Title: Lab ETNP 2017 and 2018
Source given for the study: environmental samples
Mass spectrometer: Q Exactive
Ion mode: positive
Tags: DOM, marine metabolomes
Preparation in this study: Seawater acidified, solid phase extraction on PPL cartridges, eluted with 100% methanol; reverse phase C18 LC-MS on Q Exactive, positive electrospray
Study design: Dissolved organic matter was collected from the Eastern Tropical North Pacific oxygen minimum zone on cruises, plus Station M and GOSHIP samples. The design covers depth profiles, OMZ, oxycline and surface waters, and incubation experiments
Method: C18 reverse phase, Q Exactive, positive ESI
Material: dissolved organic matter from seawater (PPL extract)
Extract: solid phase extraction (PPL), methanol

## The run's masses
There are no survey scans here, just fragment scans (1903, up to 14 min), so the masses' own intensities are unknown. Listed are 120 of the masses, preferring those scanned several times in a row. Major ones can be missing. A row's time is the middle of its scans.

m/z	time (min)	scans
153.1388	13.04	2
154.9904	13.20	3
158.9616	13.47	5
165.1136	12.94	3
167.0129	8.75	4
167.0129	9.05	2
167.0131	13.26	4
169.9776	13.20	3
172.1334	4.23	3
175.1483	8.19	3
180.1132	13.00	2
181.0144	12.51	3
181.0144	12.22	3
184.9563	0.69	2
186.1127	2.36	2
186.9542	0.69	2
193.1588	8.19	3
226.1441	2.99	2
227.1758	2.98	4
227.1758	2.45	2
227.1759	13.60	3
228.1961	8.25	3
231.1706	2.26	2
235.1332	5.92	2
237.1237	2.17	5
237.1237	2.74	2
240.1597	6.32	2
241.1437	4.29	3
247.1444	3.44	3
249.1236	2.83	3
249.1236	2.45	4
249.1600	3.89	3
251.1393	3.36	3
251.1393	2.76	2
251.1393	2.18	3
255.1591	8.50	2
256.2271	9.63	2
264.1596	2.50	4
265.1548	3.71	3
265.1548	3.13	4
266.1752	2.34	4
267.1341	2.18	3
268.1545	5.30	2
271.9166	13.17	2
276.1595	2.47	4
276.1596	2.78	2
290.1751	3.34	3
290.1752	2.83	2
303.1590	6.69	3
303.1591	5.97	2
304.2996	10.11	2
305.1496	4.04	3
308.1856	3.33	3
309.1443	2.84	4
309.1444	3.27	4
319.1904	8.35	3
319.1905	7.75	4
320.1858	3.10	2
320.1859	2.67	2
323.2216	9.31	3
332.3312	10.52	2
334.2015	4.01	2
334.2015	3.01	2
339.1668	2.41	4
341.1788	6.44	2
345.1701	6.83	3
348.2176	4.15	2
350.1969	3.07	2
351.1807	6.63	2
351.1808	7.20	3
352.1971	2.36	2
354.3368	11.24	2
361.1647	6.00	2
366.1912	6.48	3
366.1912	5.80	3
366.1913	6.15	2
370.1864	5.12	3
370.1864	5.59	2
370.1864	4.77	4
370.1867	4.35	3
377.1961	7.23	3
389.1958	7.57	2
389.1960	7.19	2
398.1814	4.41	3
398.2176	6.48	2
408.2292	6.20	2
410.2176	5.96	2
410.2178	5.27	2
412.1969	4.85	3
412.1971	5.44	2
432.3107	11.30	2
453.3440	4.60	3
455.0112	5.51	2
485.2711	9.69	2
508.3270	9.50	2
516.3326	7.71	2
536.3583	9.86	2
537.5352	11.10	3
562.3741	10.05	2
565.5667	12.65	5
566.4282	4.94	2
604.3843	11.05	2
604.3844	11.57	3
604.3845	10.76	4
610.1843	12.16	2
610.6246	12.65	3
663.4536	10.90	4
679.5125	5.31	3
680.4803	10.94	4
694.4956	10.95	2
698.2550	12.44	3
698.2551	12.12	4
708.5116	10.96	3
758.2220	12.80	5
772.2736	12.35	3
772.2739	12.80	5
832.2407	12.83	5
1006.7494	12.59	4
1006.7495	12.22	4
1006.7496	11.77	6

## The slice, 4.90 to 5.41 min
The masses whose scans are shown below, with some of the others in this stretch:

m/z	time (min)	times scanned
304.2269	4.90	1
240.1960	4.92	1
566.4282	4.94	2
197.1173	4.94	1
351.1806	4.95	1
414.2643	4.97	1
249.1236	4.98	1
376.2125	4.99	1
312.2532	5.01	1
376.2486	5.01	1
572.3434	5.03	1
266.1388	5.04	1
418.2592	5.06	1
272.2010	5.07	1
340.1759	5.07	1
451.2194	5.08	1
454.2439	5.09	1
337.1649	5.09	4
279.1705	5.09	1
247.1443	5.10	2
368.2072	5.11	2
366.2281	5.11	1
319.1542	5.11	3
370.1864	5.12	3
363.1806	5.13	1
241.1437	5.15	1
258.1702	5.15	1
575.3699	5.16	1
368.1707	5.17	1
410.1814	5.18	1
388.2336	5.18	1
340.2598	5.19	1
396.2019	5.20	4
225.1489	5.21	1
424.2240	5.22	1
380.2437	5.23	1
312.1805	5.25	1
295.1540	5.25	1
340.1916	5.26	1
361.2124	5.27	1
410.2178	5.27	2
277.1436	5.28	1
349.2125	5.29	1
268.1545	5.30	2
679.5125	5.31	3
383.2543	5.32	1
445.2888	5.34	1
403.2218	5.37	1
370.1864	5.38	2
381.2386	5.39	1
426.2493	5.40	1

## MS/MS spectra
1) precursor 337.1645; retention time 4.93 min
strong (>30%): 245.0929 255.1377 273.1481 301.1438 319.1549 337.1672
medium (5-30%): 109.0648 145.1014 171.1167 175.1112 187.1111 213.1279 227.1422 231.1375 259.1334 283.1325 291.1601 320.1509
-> Mass differences fit H2O to 319.1549, 2 H2O to 301.1438, CH2O2 + H2O to 273.1481, C6H10O5 to 175.1112. Low-mass fragments fit 171.1167 C13H15+, 145.1014 C11H13+, 109.0648 C7H9O+. No formula scored well. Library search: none.

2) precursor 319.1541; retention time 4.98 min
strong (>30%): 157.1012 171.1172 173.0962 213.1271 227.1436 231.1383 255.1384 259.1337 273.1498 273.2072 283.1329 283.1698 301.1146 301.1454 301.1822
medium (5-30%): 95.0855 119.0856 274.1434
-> Mass differences fit 2 H2O to 283.1329, C2H4O2 to 259.1337, CH2O2 + H2O to 255.1384, C6H10O5 to 157.1012. Low-mass fragments fit 171.1172 C13H15+, 157.1012 C12H13+, 119.0856 C9H11+, 95.0855 C7H11+. No formula scored well. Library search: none.

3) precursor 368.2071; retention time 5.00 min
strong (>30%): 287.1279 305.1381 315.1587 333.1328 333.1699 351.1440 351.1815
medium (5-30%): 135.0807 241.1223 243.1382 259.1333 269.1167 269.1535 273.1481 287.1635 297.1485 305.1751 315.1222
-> Likely formula C19H26O6 ([M+NH4]+, ion C19H30NO6+). Estimated probability 0.95.
Assigned peaks: 135.0807 C9H11O+; 241.1223 C16H17O2+; 243.1382 C16H19O2+; 259.1333 C16H19O3+; 269.1167 C17H17O3+; 269.1535 C18H21O2+; 273.1481 C17H21O3+; 287.1279 C17H19O4+; 287.1635 C18H23O3+; 297.1485 C19H21O3+; 305.1381 C17H21O5+; 305.1751 C18H25O4+ (loss of CH5NO2); 315.1587 C19H23O4+ (loss of 2 H2O + NH3); 333.1699 C19H25O5+ (loss of H2O + NH3); 351.1815 C19H27O6+ (loss of NH3)

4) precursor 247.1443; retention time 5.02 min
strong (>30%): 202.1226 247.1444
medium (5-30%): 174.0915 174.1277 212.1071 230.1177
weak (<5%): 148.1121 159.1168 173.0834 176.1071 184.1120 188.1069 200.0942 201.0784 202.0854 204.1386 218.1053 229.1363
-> Ion formula C14H19N2O2+; adduct and structure open. Estimated probability 1.00.
Assigned peaks: 174.0915 C11H12NO+ (loss of C3H7NO); 174.1277 C12H16N+ (loss of C2H3NO2); 202.1226 C13H16NO+ (loss of CH3NO); 212.1071 C14H14NO+ (loss of H2O + NH3); 230.1177 C14H16NO2+ (loss of NH3); 247.1444 C14H19N2O2+ (precursor)

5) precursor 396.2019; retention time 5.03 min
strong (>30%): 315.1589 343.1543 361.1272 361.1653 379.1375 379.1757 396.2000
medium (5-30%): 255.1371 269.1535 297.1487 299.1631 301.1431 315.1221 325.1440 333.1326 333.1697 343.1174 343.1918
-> Ion formula C20H30NO7+; adduct and structure open. Estimated probability 1.00.
Assigned peaks: 255.1371 C17H19O2+; 269.1535 C18H21O2+; 297.1487 C19H21O3+; 299.1631 C19H23O3+; 301.1431 C18H21O4+; 315.1221 C18H19O5+; 315.1589 C19H23O4+; 325.1440 C20H21O4+; 333.1326 C18H21O6+; 333.1697 C19H25O5+ (loss of CH5NO2); 343.1543 C20H23O5+ (loss of 2 H2O + NH3); 361.1653 C20H25O6+ (loss of H2O + NH3); 379.1757 C20H27O7+ (loss of NH3); 396.2000 C20H30NO7+ (precursor)

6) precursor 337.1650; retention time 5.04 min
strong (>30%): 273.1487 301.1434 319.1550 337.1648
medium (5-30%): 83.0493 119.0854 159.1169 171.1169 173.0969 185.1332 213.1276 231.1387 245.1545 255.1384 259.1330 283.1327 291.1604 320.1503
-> Ion formula C18H25O6+; adduct and structure open. Estimated probability 1.00.
Assigned peaks: 83.0493 C5H7O+; 119.0854 C9H11+; 159.1169 C12H15+; 171.1169 C13H15+; 173.0969 C12H13O+; 185.1332 C14H17+; 213.1276 C15H17O+; 231.1387 C15H19O2+; 245.1545 C16H21O2+ (loss of C2H4O4); 255.1384 C17H19O2+; 259.1330 C16H19O3+ (loss of C2H6O3); 273.1487 C17H21O3+ (loss of CH2O2 + H2O); 283.1327 C18H19O3+ (loss of 3 H2O); 291.1604 C17H23O4+ (loss of CH2O2); 301.1434 C18H21O4+ (loss of 2 H2O); 319.1550 C18H23O5+ (loss of H2O); 337.1648 C18H25O6+ (precursor)

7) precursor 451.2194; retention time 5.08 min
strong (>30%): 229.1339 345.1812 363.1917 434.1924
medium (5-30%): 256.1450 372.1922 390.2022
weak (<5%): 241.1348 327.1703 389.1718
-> Ion formula probably C21H31N4O7+. Estimated probability 0.55.
Assigned peaks: 229.1339 C14H17N2O+; 256.1450 C15H18N3O+; 345.1812 C19H25N2O4+; 363.1917 C19H27N2O5+ (loss of C2H4N2O2); 372.1922 C20H26N3O4+ (loss of CH5NO3); 390.2022 C20H28N3O5+ (loss of CH3NO2); 434.1924 C21H28N3O7+ (loss of NH3)

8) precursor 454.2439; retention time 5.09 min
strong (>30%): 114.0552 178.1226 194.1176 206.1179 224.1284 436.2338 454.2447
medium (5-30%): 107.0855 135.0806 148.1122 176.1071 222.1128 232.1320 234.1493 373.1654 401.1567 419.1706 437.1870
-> Ion formula C23H36NO8+; adduct and structure open. Estimated probability 0.93.
Assigned peaks: 107.0855 C8H11+; 114.0552 C5H8NO2+; 135.0806 C9H11O+; 148.1122 C10H14N+; 176.1071 C11H14NO+; 178.1226 C11H16NO+; 194.1176 C11H16NO2+; 206.1179 C12H16NO2+; 222.1128 C12H16NO3+; 224.1284 C12H18NO3+; 234.1493 C14H20NO2+; 373.1654 C21H25O6+; 436.2338 C23H34NO7+ (loss of H2O); 454.2447 C23H36NO8+ (precursor)

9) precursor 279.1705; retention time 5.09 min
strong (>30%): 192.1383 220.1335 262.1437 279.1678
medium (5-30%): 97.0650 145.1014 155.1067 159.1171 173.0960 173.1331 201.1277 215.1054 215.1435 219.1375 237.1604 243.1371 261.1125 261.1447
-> Ion formula C15H23N2O3+; adduct and structure open. Estimated probability 0.98.
Assigned peaks: 97.0650 C6H9O+; 145.1014 C11H13+; 155.1067 C9H15O2+; 159.1171 C12H15+; 173.0960 C12H13O+; 173.1331 C13H17+; 192.1383 C12H18NO+ (loss of C3H5NO2); 201.1277 C14H17O+ (loss of CH6N2O2); 219.1375 C14H19O2+ (loss of CH4N2O); 220.1335 C13H18NO2+ (loss of C2H5NO); 237.1604 C13H21N2O2+ (loss of C2H2O); 262.1437 C15H20NO3+ (loss of NH3); 279.1678 C15H23N2O3+ (precursor)

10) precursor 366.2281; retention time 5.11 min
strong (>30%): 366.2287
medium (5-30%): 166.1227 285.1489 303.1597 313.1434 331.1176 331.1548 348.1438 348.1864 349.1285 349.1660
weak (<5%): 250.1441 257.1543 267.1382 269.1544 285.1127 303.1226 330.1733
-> Probably not a sample metabolite as such: calcium adduct ion, CaC14H36N3O5+. Estimated probability 0.65.

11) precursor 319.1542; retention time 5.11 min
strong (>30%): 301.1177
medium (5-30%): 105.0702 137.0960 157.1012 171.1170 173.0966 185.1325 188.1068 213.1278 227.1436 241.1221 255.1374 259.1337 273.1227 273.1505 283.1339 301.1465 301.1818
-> Mass differences fit C2H4O2 to 259.1337, CH2O2 + H2O to 255.1374, C6H10O5 to 157.1012. Low-mass fragments fit 171.1170 C13H15+, 157.1012 C12H13+, 137.0960 C9H13O+, 105.0702 C8H9+. No formula scored well. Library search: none.

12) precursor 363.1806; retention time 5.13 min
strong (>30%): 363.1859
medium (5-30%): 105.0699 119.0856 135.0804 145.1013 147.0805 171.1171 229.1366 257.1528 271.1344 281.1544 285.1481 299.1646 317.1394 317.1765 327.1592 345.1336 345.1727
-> Mass differences fit 2 H2O to 327.1592, C2H6O to 317.1394, CH2O2 + H2O to 299.1646. Low-mass fragments fit 171.1171 C13H15+, 145.1013 C11H13+, 135.0804 C9H11O+, 119.0856 C9H11+, 105.0699 C8H9+. No formula scored well. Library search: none.

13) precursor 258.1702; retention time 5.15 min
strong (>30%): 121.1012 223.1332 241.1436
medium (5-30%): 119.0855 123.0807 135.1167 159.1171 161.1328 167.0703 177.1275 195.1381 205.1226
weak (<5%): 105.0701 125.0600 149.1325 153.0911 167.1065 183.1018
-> Likely formula C13H20O4 ([M+NH4]+, ion C13H24NO4+). Estimated probability 0.99.
Assigned peaks: 105.0701 C8H9+; 119.0855 C9H11+; 121.1012 C9H13+; 123.0807 C8H11O+; 125.0600 C7H9O2+; 135.1167 C10H15+; 149.1325 C11H17+; 153.0911 C9H13O2+; 159.1171 C12H15+; 161.1328 C12H17+; 167.1065 C10H15O2+ (loss of C3H9NO2); 177.1275 C12H17O+; 195.1381 C12H19O2+ (loss of CH5NO2); 205.1226 C13H17O2+ (loss of 2 H2O + NH3); 223.1332 C13H19O3+ (loss of H2O + NH3); 241.1436 C13H21O4+ (loss of NH3)

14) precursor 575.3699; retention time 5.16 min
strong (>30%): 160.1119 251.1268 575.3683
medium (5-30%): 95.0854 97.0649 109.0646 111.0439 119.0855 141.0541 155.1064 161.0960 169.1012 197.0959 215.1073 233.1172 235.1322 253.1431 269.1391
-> Low-mass fragments fit 169.1012 C13H13+, 160.1119 C11H14N+, 119.0855 C9H11+, 111.0439 C6H7O2+, 109.0646 C7H9O+, 97.0649 C6H9O+, 95.0854 C7H11+. Ranked ion formulas (unconfirmed): C32H51N2O7+, score 0.42. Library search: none.

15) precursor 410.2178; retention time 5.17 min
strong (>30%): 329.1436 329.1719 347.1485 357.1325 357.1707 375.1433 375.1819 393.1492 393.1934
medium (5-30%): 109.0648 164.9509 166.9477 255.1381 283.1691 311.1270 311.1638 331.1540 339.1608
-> Likely formula C21H28O7 ([M+NH4]+, ion C21H32NO7+). Estimated probability 0.94.
Assigned peaks: 109.0648 C7H9O+; 283.1691 C19H23O2+; 311.1270 C19H19O4+; 311.1638 C20H23O3+; 331.1540 C19H23O5+; 347.1485 C19H23O6+; 357.1707 C21H25O5+ (loss of 2 H2O + NH3); 375.1819 C21H27O6+ (loss of H2O + NH3)

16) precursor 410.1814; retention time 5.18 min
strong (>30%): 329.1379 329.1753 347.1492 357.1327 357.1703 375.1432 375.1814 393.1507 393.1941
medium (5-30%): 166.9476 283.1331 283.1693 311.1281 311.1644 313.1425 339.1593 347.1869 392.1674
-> Likely formula C20H24O8 ([M+NH4]+, ion C20H28NO8+).

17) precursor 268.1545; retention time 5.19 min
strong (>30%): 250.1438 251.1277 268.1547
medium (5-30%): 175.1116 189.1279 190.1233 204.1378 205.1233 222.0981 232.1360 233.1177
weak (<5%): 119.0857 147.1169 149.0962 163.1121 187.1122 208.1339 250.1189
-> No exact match. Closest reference: Cycloheximide, CC1CC(C)C(=O)C(C(O)CC2CC(=O)N=C(O)C2)C1 ([M+H]+ 282.1700), shifted by -14.0157 (-CH2). Formula C14H21NO4, [M+H]+. The formula is firmer than the structure.
Assigned peaks: 119.0857 C9H11+; 149.0962 C10H13O+; 163.1121 C11H15O+; 187.1122 C13H15O+; 189.1279 C13H17O+ (loss of CH5NO3); 190.1233 C12H16NO+ (loss of C2H6O3); 204.1378 C13H18NO+ (loss of CH2O2 + H2O); 205.1233 C13H17O2+ (loss of CH5NO2); 233.1177 C14H17O3+ (loss of H2O + NH3); 250.1438 C14H20NO3+ (loss of H2O); 251.1277 C14H19O4+ (loss of NH3); 268.1547 C14H22NO4+ (precursor)

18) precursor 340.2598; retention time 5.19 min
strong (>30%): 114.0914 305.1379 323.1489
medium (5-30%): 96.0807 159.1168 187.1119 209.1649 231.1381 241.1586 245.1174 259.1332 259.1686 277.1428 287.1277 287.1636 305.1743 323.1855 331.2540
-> Low-mass fragments fit 159.1168 C12H15+, 114.0914 C6H12NO+, 96.0807 C6H10N+. No formula scored well. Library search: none.

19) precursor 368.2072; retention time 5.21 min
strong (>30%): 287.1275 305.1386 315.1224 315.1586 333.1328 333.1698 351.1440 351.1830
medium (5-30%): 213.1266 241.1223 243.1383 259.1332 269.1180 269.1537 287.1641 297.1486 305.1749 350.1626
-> Likely formula C19H26O6 ([M+NH4]+, ion C19H30NO6+). Estimated probability 0.96.
Assigned peaks: 241.1223 C16H17O2+; 243.1383 C16H19O2+; 259.1332 C16H19O3+; 269.1180 C17H17O3+; 269.1537 C18H21O2+; 287.1275 C17H19O4+; 287.1641 C18H23O3+; 297.1486 C19H21O3+; 305.1386 C17H21O5+; 305.1749 C18H25O4+ (loss of CH5NO2); 315.1586 C19H23O4+ (loss of 2 H2O + NH3); 333.1698 C19H25O5+ (loss of H2O + NH3)

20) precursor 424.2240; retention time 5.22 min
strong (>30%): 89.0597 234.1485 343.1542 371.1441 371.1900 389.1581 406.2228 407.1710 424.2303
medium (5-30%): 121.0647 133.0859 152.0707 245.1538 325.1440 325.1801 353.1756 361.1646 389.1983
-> Low-mass fragments fit 152.0707 C8H10NO2+, 133.0859 C6H13O3+, 121.0647 C8H9O+, 89.0597 C4H9O2+. No formula scored well. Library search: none.

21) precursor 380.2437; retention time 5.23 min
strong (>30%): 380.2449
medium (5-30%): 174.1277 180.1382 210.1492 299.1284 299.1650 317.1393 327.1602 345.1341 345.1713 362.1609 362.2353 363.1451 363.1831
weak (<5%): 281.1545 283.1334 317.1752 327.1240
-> Probably not a sample metabolite as such: calcium adduct ion, CaC15H38N3O5+. Estimated probability 0.57.

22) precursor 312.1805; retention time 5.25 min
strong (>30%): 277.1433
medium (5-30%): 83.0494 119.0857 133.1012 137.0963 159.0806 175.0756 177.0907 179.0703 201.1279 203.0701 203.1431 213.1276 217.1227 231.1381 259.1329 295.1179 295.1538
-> Likely formula C16H22O5 ([M+NH4]+, ion C16H26NO5+). Estimated probability 0.99.
Assigned peaks: 83.0494 C5H7O+; 119.0857 C9H11+; 133.1012 C10H13+; 137.0963 C9H13O+; 159.0806 C11H11O+; 177.0907 C11H13O2+; 179.0703 C10H11O3+; 201.1279 C14H17O+; 203.1431 C14H19O+; 213.1276 C15H17O+; 217.1227 C14H17O2+; 231.1381 C15H19O2+; 259.1329 C16H19O3+ (loss of 2 H2O + NH3); 277.1433 C16H21O4+ (loss of H2O + NH3); 295.1538 C16H23O5+ (loss of NH3)

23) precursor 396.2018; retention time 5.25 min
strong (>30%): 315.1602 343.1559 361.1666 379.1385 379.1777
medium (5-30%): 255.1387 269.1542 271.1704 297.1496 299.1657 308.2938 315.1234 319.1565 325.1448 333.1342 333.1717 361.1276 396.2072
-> Ion formula probably C20H30NO7+. This ion alone may not settle the call.

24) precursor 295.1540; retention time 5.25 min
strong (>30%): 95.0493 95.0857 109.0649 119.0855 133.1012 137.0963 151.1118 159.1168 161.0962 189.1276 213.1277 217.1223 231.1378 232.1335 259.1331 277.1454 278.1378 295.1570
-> Appears at about the same time as scan 22, and together they fit one molecule, C16H22O5, as [M+NH4]+ there and [M+H]+ here. Without that clue: Mass differences fit 2 H2O to 259.1331, CH2O2 + H2O to 231.1378, C6H10O5 to 133.1012. Low-mass fragments fit 159.1168 C12H15+, 151.1118 C10H15O+, 137.0963 C9H13O+, 133.1012 C10H13+, 119.0855 C9H11+, 109.0649 C7H9O+, 95.0857 C7H11+, 95.0493 C6H7O+. No formula scored well. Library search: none.

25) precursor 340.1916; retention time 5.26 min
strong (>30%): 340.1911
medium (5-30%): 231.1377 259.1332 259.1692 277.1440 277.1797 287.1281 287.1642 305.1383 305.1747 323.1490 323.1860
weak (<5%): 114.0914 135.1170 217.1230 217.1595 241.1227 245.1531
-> Low-mass fragments fit 135.1170 C10H15+, 114.0914 C6H12NO+. No formula scored well. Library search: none.

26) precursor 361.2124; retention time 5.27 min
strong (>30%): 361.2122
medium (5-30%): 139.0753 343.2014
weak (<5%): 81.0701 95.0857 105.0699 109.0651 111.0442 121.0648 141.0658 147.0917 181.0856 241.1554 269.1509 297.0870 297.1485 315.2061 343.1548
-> Ion formula C20H29N2O4+; adduct and structure open. Estimated probability 0.98.
Assigned peaks: 81.0701 C6H9+; 95.0857 C7H11+; 105.0699 C8H9+; 109.0651 C7H9O+; 111.0442 C6H7O2+; 121.0648 C8H9O+; 139.0753 C8H11O2+; 141.0658 C6H9N2O2+; 147.0917 C9H11N2+; 181.0856 C10H13O3+; 241.1554 C12H21N2O3+; 297.1485 C19H21O3+; 315.2061 C19H27N2O2+ (loss of CH2O2); 343.2014 C20H27N2O3+ (loss of H2O); 361.2122 C20H29N2O4+ (precursor)

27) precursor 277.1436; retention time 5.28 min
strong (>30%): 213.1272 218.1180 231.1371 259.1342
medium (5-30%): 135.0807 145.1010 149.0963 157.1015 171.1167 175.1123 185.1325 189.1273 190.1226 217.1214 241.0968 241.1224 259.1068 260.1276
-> Elutes with scan 22, and together they fit one molecule, C16H22O5, as [M+NH4]+ there and [M+H-H2O]+ here. Going by this scan only: Mass differences fit CH2O2 to 231.1371, C2H4O2 to 217.1214, CH2O2 + H2O to 213.1272, C5H8O4 to 145.1010. Low-mass fragments fit 171.1167 C13H15+, 157.1015 C12H13+, 149.0963 C10H13O+, 145.1010 C11H13+, 135.0807 C9H11O+. No formula scored well. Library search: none.

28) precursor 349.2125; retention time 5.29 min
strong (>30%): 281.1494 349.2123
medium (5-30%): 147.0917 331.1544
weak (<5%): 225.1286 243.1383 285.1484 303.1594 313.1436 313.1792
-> Ion formula probably C19H29N2O4+. Estimated probability 0.58.
Assigned peaks: 147.0917 C9H11N2+; 281.1494 C14H21N2O4+ (loss of C5H8); 349.2123 C19H29N2O4+ (precursor)

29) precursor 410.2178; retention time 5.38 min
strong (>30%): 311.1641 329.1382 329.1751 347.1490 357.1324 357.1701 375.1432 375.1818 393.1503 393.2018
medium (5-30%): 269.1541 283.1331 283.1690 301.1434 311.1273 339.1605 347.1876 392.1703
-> Likely formula C21H28O7 ([M+NH4]+, ion C21H32NO7+). This scan alone may not settle the call. Estimated probability 0.88.
Assigned peaks: 269.1541 C18H21O2+; 283.1331 C18H19O3+; 283.1690 C19H23O2+; 301.1434 C18H21O4+; 311.1273 C19H19O4+; 311.1641 C20H23O3+; 329.1382 C19H21O5+; 329.1751 C20H25O4+; 339.1605 C21H23O4+; 347.1490 C19H23O6+; 357.1701 C21H25O5+ (loss of 2 H2O + NH3); 375.1818 C21H27O6+ (loss of H2O + NH3)

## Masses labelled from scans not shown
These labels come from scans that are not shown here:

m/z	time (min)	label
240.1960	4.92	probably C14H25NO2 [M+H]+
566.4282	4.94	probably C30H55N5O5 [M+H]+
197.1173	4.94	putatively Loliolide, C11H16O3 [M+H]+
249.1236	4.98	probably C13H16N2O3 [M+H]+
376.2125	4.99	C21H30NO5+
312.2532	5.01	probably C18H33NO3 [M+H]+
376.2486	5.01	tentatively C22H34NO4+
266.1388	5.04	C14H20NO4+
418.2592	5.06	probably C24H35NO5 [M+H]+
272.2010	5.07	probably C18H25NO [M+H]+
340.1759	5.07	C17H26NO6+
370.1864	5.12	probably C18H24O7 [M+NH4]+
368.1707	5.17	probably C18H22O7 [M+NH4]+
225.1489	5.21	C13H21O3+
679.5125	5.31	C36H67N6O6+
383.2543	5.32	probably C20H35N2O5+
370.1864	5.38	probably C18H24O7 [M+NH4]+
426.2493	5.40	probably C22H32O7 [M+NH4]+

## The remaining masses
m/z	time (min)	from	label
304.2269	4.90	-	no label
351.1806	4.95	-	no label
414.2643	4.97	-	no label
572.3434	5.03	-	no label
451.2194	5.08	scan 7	tentatively C21H31N4O7+
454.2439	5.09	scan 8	C23H36NO8+
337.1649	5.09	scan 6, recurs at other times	C18H25O6+ (perhaps background, or a peak's tail)
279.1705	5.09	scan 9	C15H23N2O3+
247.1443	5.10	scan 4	C14H19N2O2+
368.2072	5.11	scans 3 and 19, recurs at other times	probably C19H26O6 [M+NH4]+ (perhaps background, or a peak's tail)
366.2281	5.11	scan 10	probably a calcium adduct ion
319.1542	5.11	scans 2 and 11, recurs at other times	no label (perhaps background, or a peak's tail)
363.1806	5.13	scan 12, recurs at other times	no label (perhaps background, or a peak's tail)
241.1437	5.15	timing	probably [M+H]+ of the molecule that gives 258.1702 (C13H20O4)
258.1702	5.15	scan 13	probably C13H20O4 [M+NH4]+
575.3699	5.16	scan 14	no label
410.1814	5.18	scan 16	probably C20H24O8 [M+NH4]+
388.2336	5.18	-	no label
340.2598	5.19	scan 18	no label
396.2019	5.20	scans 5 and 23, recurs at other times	C20H30NO7+ (perhaps background, or a peak's tail)
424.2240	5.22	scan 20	no label
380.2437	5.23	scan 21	probably a calcium adduct ion
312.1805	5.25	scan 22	probably C16H22O5 [M+NH4]+
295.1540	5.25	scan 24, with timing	probably [M+H]+ of the molecule that gives 312.1805 (C16H22O5)
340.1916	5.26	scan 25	no label
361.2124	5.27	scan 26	C20H29N2O4+
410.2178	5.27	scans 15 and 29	probably C21H28O7 [M+NH4]+
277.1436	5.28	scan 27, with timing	probably [M+H-H2O]+ of the molecule that gives 312.1805 (C16H22O5)
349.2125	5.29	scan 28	tentatively C19H29N2O4+
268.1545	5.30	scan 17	probably C14H21NO4 [M+H]+
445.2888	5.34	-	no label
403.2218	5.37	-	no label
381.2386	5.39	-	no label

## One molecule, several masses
- At 5.15 min, 2 masses probably come from one molecule, C13H20O4: 258.1702 [M+NH4]+ and 241.1437 [M+H]+.
- At 5.25 min, 3 masses probably come from one molecule, C16H22O5: 312.1805 [M+NH4]+, 295.1540 [M+H]+ and 277.1436 [M+H-H2O]+.